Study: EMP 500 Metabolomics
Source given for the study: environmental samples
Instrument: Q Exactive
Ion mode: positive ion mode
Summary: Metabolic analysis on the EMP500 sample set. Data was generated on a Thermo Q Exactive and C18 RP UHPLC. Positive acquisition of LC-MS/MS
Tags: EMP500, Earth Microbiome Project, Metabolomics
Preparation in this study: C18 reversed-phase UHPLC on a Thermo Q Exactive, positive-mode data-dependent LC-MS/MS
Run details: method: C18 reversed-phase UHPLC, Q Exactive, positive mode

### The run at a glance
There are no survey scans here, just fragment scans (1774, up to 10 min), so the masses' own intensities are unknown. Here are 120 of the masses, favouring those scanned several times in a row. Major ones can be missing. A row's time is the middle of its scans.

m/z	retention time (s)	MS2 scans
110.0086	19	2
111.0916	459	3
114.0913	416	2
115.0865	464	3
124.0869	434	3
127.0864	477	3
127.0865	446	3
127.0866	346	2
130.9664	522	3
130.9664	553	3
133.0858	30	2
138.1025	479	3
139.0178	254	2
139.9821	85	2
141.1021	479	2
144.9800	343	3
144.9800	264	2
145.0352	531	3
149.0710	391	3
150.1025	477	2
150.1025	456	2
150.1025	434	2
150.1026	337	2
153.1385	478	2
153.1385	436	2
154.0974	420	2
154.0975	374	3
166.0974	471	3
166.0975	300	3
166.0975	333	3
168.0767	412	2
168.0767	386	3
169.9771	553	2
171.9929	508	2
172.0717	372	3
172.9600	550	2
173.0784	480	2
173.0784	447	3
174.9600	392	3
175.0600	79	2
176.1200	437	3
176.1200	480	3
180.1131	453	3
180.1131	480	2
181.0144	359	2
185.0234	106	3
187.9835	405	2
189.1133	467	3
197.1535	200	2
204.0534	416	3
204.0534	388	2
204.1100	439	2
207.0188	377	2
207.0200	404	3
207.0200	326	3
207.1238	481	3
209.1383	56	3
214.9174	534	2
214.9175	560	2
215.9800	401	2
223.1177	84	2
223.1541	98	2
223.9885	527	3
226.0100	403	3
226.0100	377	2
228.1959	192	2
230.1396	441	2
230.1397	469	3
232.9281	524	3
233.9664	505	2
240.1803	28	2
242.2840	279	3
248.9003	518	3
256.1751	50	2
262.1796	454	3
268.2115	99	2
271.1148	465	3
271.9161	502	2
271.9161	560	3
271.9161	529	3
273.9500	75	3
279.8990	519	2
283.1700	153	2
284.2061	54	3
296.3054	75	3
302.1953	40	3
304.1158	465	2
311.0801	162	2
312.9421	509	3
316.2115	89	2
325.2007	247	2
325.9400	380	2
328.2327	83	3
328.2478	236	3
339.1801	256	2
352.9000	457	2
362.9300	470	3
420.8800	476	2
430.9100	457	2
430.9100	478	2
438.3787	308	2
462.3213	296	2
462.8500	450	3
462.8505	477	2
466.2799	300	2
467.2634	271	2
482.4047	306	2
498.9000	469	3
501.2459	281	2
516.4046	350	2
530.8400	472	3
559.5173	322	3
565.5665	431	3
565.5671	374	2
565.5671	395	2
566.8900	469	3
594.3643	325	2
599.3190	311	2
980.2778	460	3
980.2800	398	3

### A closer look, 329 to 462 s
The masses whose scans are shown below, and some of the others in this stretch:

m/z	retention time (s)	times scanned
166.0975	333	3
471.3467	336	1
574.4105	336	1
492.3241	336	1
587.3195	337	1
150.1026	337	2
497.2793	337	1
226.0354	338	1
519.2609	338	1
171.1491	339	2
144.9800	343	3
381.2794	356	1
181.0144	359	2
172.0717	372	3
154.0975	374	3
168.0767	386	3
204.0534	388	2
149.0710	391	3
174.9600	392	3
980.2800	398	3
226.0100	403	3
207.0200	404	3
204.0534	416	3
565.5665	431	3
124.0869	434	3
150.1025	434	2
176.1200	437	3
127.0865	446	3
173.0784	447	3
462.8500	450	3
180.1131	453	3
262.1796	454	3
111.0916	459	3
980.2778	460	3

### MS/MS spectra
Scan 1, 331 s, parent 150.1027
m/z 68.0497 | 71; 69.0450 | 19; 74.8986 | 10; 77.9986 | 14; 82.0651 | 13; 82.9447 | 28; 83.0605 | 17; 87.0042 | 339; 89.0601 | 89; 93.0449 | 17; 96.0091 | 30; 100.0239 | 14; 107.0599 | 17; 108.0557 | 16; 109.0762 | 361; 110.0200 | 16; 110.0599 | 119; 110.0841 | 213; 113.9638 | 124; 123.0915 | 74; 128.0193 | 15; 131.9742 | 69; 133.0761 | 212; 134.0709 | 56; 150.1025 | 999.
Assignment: Composition C8H12N3+; not identified further.
Assigned peaks: 68.0497 C4H6N+ loss of C4H6N2; 69.0450 C3H5N2+ loss of C5H7N; 83.0605 C4H7N2+ loss of C4H5N; 93.0449 C5H5N2+ loss of C3H7N; 107.0599 C6H7N2+ loss of C2H5N; 108.0557 C5H6N3+ loss of C3H6; 109.0762 C6H9N2+ loss of C2H3N; 123.0915 C7H11N2+ loss of HCN; 133.0761 C8H9N2+ loss of NH3; 134.0709 C7H8N3+ loss of CH4; 150.1025 C8H12N3+ precursor

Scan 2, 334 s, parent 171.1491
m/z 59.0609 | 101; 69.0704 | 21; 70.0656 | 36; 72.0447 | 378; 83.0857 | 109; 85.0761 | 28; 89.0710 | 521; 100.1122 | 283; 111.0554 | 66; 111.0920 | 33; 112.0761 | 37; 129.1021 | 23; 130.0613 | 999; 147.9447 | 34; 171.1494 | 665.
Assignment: Likely formula C9H18N2O ([M+H]+, ion C9H19N2O+).
Assigned peaks: 59.0609 C2H7N2+ loss of C7H12O; 72.0447 C3H6NO+ loss of C6H13N; 83.0857 C6H11+ loss of C3H8N2O; 89.0710 C3H9N2O+ loss of C6H10; 100.1122 C6H14N+ loss of C3H5NO; 171.1494 C9H19N2O+ precursor
Possible structures for C9H18N2O [M+H]+ (probability): 3-amino-N-cyclohexylpropanamide, NCCC(=O)NC1CCCCC1: 21%; 3-amino-N-(1-methylcyclopentyl)propanamide, CC1(NC(=O)CCN)CCCC1: 5%; 2-amino-N-cyclohexylpropanamide, CC(N)C(=O)NC1CCCCC1: 3%; 3-Cyclohexyl-1,1-dimethylurea, CN(C)C(=O)NC1CCCCC1: 3%; none of these: 68%

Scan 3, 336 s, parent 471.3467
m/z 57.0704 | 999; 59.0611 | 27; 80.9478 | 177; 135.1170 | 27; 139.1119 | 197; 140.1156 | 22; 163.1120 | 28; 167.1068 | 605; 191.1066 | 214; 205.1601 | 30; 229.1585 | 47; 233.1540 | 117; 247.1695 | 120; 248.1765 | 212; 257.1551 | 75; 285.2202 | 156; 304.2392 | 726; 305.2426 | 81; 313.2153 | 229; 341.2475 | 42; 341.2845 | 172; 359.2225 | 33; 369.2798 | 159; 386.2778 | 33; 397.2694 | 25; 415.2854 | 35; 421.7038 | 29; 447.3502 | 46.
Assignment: Likely formula C30H46O4 ([M+H]+, ion C30H47O4+).
Assigned peaks: 57.0704 C4H9+; 139.1119 C9H15O+; 167.1068 C10H15O2+; 191.1066 C12H15O2+; 229.1585 C16H21O+; 233.1540 C15H21O2+; 247.1695 C16H23O2+; 248.1765 C16H24O2+•; 257.1551 C17H21O2+; 285.2202 C20H29O+ loss of C10H18O3; 304.2392 C20H32O2+•; 313.2153 C21H29O2+ loss of C9H18O2; 341.2475 C23H33O2+ loss of C7H14O2; 341.2845 C24H37O+ loss of C6H10O3; 369.2798 C25H37O2+ loss of C5H10O2

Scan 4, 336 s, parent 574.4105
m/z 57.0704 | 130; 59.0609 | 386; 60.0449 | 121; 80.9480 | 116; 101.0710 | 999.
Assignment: Small ions: 101.0710 C4H9N2O+, 60.0449 C2H6NO+, 59.0609 C2H7N2+, 57.0704 C4H9+. Formula: undetermined. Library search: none.

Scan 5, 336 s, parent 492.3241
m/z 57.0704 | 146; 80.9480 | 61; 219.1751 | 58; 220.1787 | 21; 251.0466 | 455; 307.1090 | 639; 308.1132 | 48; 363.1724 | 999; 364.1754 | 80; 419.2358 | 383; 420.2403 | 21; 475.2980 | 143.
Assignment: Tentatively bis(2,4-ditert-butylphenyl) hydrogen phosphate, CC(C)(C)c1ccc(OP(=O)(O)Oc2ccc(C(C)(C)C)cc2C(C)(C)C)c(C(C)(C)C)c1 (C28H43O4P, [M+NH4]+). Class: Organic phosphoric acids and derivatives.
Assigned peaks: 57.0704 C4H9+; 219.1751 C15H23O+; 251.0466 C12H12O4P+; 307.1090 C16H20O4P+ loss of C12H27N; 363.1724 C20H28O4P+ loss of C8H19N; 419.2358 C24H36O4P+ loss of C4H11N; 475.2980 C28H44O4P+ loss of NH3
Possible structures for C28H43O4P [M+NH4]+ (probability): bis(2,4-ditert-butylphenyl) hydrogen phosphate, CC(C)(C)c1ccc(OP(=O)(O)Oc2ccc(C(C)(C)C)cc2C(C)(C)C)c(C(C)(C)C)c1: 64%; bis(2,6-ditert-butylphenyl) hydrogen phosphate, CC(C)(C)c1cccc(C(C)(C)C)c1OP(=O)(O)Oc1c(C(C)(C)C)cccc1C(C)(C)C: 4%; bis(3,5-ditert-butylphenyl) hydrogen phosphate, CC(C)(C)c1cc(OP(=O)(O)Oc2cc(C(C)(C)C)cc(C(C)(C)C)c2)cc(C(C)(C)C)c1: 3%; none of these: 29%

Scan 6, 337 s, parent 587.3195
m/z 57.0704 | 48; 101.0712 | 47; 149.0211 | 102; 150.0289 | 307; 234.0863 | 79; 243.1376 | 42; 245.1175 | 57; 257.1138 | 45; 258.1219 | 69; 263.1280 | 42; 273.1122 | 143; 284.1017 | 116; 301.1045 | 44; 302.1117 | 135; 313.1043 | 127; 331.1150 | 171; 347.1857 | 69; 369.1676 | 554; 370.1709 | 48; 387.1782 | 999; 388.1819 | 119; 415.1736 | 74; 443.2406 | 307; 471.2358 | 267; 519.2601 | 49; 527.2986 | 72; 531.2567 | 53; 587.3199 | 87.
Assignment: Likely formula C31H48O9 ([M+Na]+, ion C31H48NaO9+).
Assigned peaks: 57.0704 C4H9+; 149.0211 C6H6NaO3+; 243.1376 C16H19O2+; 245.1175 C15H17O3+; 257.1138 C14H18NaO3+; 263.1280 C15H19O4+; 273.1122 C16H17O4+; 284.1017 C15H17NaO4+•; 301.1045 C15H18NaO5+; 302.1117 C15H19NaO5+•; 313.1043 C16H18NaO5+; 331.1150 C16H20NaO6+; 347.1857 C20H27O5+; 369.1676 C20H26NaO5+; 387.1782 C20H28NaO6+; 415.1736 C21H28NaO7+ loss of C10H20O2; 471.2358 C25H36NaO7+ loss of C6H12O2; 527.2986 C29H44NaO7+ loss of C2H4O2; 531.2567 C27H40NaO9+ loss of C4H8; 587.3199 C31H48NaO9+ precursor

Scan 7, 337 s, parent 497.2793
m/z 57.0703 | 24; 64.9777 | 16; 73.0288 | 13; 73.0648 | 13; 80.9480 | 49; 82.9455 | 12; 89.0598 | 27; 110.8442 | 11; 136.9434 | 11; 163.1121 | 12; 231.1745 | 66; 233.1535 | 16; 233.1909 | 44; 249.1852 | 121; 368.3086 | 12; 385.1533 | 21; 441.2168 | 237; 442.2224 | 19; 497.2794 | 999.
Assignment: Appears at about the same time as scan 5, and together they fit one molecule, C28H43O4P, as [M+NH4]+ there and [M+Na]+ here. The ion is then C28H43NaO4P+.
Assigned peaks: 57.0703 C4H9+; 73.0648 C4H9O+; 163.1121 C11H15O+; 231.1745 C16H23O+; 233.1909 C16H25O+; 385.1533 C20H27NaO4P+ loss of C8H16; 441.2168 C24H35NaO4P+ loss of C4H8; 497.2794 C28H43NaO4P+ precursor

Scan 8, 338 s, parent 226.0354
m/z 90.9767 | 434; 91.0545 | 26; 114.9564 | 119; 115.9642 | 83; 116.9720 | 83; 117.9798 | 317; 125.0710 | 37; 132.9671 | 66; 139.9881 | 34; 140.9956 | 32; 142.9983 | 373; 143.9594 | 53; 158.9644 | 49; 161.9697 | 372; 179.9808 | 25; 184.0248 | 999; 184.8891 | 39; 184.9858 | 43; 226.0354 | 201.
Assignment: Likely inorganic or metal-containing ion. A better scan would help confirm this.

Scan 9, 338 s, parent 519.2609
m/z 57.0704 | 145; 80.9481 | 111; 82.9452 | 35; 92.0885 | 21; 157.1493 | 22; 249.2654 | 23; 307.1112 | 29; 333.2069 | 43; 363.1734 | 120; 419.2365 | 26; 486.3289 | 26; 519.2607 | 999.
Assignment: Elutes with scan 5, and together they fit one molecule, C28H43O4P, as [M+NH4]+ there and [M+2Na-H]+ here. From this scan alone: Tentatively Cc1c(C)c(S(=O)(=O)NC(N)=NCCCC(N)C(=O)OC(C)(C)C)c(C)c2c1OC(C)(C)CC2 (C24H40N4O5S, [M+Na]+). This ion alone may not settle the call.
Assigned peaks: 57.0704 C4H9+; 307.1112 C15H19N2O3S+; 419.2365 C23H35N2O3S+ loss of CH5N2NaO2; 519.2607 C24H40N4NaO5S+ precursor

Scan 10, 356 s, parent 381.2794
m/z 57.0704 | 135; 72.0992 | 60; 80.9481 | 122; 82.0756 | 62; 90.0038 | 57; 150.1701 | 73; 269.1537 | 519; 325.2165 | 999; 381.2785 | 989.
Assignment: Mass differences fit C4H8 to 325.2165. Candidate ion formulas, none certain: C26H37O2+ 0.64. Assuming C26H37O2+: assigned ions: 325.2165 C22H29O2+, 269.1537 C18H21O2+, 57.0704 C4H9+. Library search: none.

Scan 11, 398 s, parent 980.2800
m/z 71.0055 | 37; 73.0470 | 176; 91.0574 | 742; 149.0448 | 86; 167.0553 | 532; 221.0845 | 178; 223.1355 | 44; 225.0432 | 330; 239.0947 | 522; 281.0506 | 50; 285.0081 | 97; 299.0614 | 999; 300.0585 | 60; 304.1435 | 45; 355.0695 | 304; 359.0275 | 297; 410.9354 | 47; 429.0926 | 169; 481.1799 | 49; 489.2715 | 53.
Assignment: Likely siloxane background ion.

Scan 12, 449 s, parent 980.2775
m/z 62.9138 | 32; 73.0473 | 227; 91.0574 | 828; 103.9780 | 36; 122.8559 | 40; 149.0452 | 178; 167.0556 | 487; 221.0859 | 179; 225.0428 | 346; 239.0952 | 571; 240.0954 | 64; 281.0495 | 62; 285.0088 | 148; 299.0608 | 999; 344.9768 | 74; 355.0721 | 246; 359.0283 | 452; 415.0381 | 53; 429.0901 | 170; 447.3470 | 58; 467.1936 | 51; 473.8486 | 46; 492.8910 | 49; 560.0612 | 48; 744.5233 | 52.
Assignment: Likely siloxane background ion.

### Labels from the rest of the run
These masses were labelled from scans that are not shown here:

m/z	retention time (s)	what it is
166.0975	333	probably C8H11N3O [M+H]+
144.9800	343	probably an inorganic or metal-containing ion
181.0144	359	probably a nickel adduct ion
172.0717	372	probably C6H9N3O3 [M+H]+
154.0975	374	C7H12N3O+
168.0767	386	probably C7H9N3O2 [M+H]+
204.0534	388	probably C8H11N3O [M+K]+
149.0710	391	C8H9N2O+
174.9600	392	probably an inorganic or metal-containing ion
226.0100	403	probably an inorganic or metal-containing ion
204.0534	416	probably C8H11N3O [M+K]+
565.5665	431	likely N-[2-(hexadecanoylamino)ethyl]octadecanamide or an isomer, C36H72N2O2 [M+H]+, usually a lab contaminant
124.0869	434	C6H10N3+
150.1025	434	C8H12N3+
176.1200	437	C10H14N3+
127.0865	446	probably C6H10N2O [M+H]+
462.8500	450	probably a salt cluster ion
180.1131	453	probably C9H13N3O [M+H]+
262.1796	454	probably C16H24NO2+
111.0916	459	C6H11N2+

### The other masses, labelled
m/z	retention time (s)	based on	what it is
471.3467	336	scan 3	probably C30H46O4 [M+H]+
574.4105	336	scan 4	unknown
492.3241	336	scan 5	tentatively bis(2,4-ditert-butylphenyl) hydrogen phosphate, C28H43O4P [M+NH4]+, usually a lab contaminant
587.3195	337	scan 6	probably C31H48O9 [M+Na]+
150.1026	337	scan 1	C8H12N3+
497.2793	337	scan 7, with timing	probably [M+Na]+ of the molecule that gives 492.3241 (C28H43O4P), usually a lab contaminant
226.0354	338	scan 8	probably an inorganic or metal-containing ion
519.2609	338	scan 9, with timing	tentatively Cc1c(C)c(S(=O)(=O)NC(N)=NCCCC(N)C(=O)OC(C)(C)C)c(C)c2c1OC(C)(C)CC2, C24H40N4O5S [M+Na]+, though it may just be [M+2Na-H]+ of the molecule that gives 492.3241 (C28H43O4P), usually a lab contaminant
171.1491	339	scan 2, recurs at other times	probably C9H18N2O [M+H]+ (perhaps background, or a peak's tail)
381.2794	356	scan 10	unknown
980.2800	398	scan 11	probably a siloxane background ion
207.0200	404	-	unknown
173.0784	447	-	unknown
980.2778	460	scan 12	probably a siloxane background ion

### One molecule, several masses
- At 336 s, 2 masses probably come from one molecule, tentatively bis(2,4-ditert-butylphenyl) hydrogen phosphate (C28H43O4P), usually a lab contaminant: 492.3241 [M+NH4]+ and 497.2793 [M+Na]+.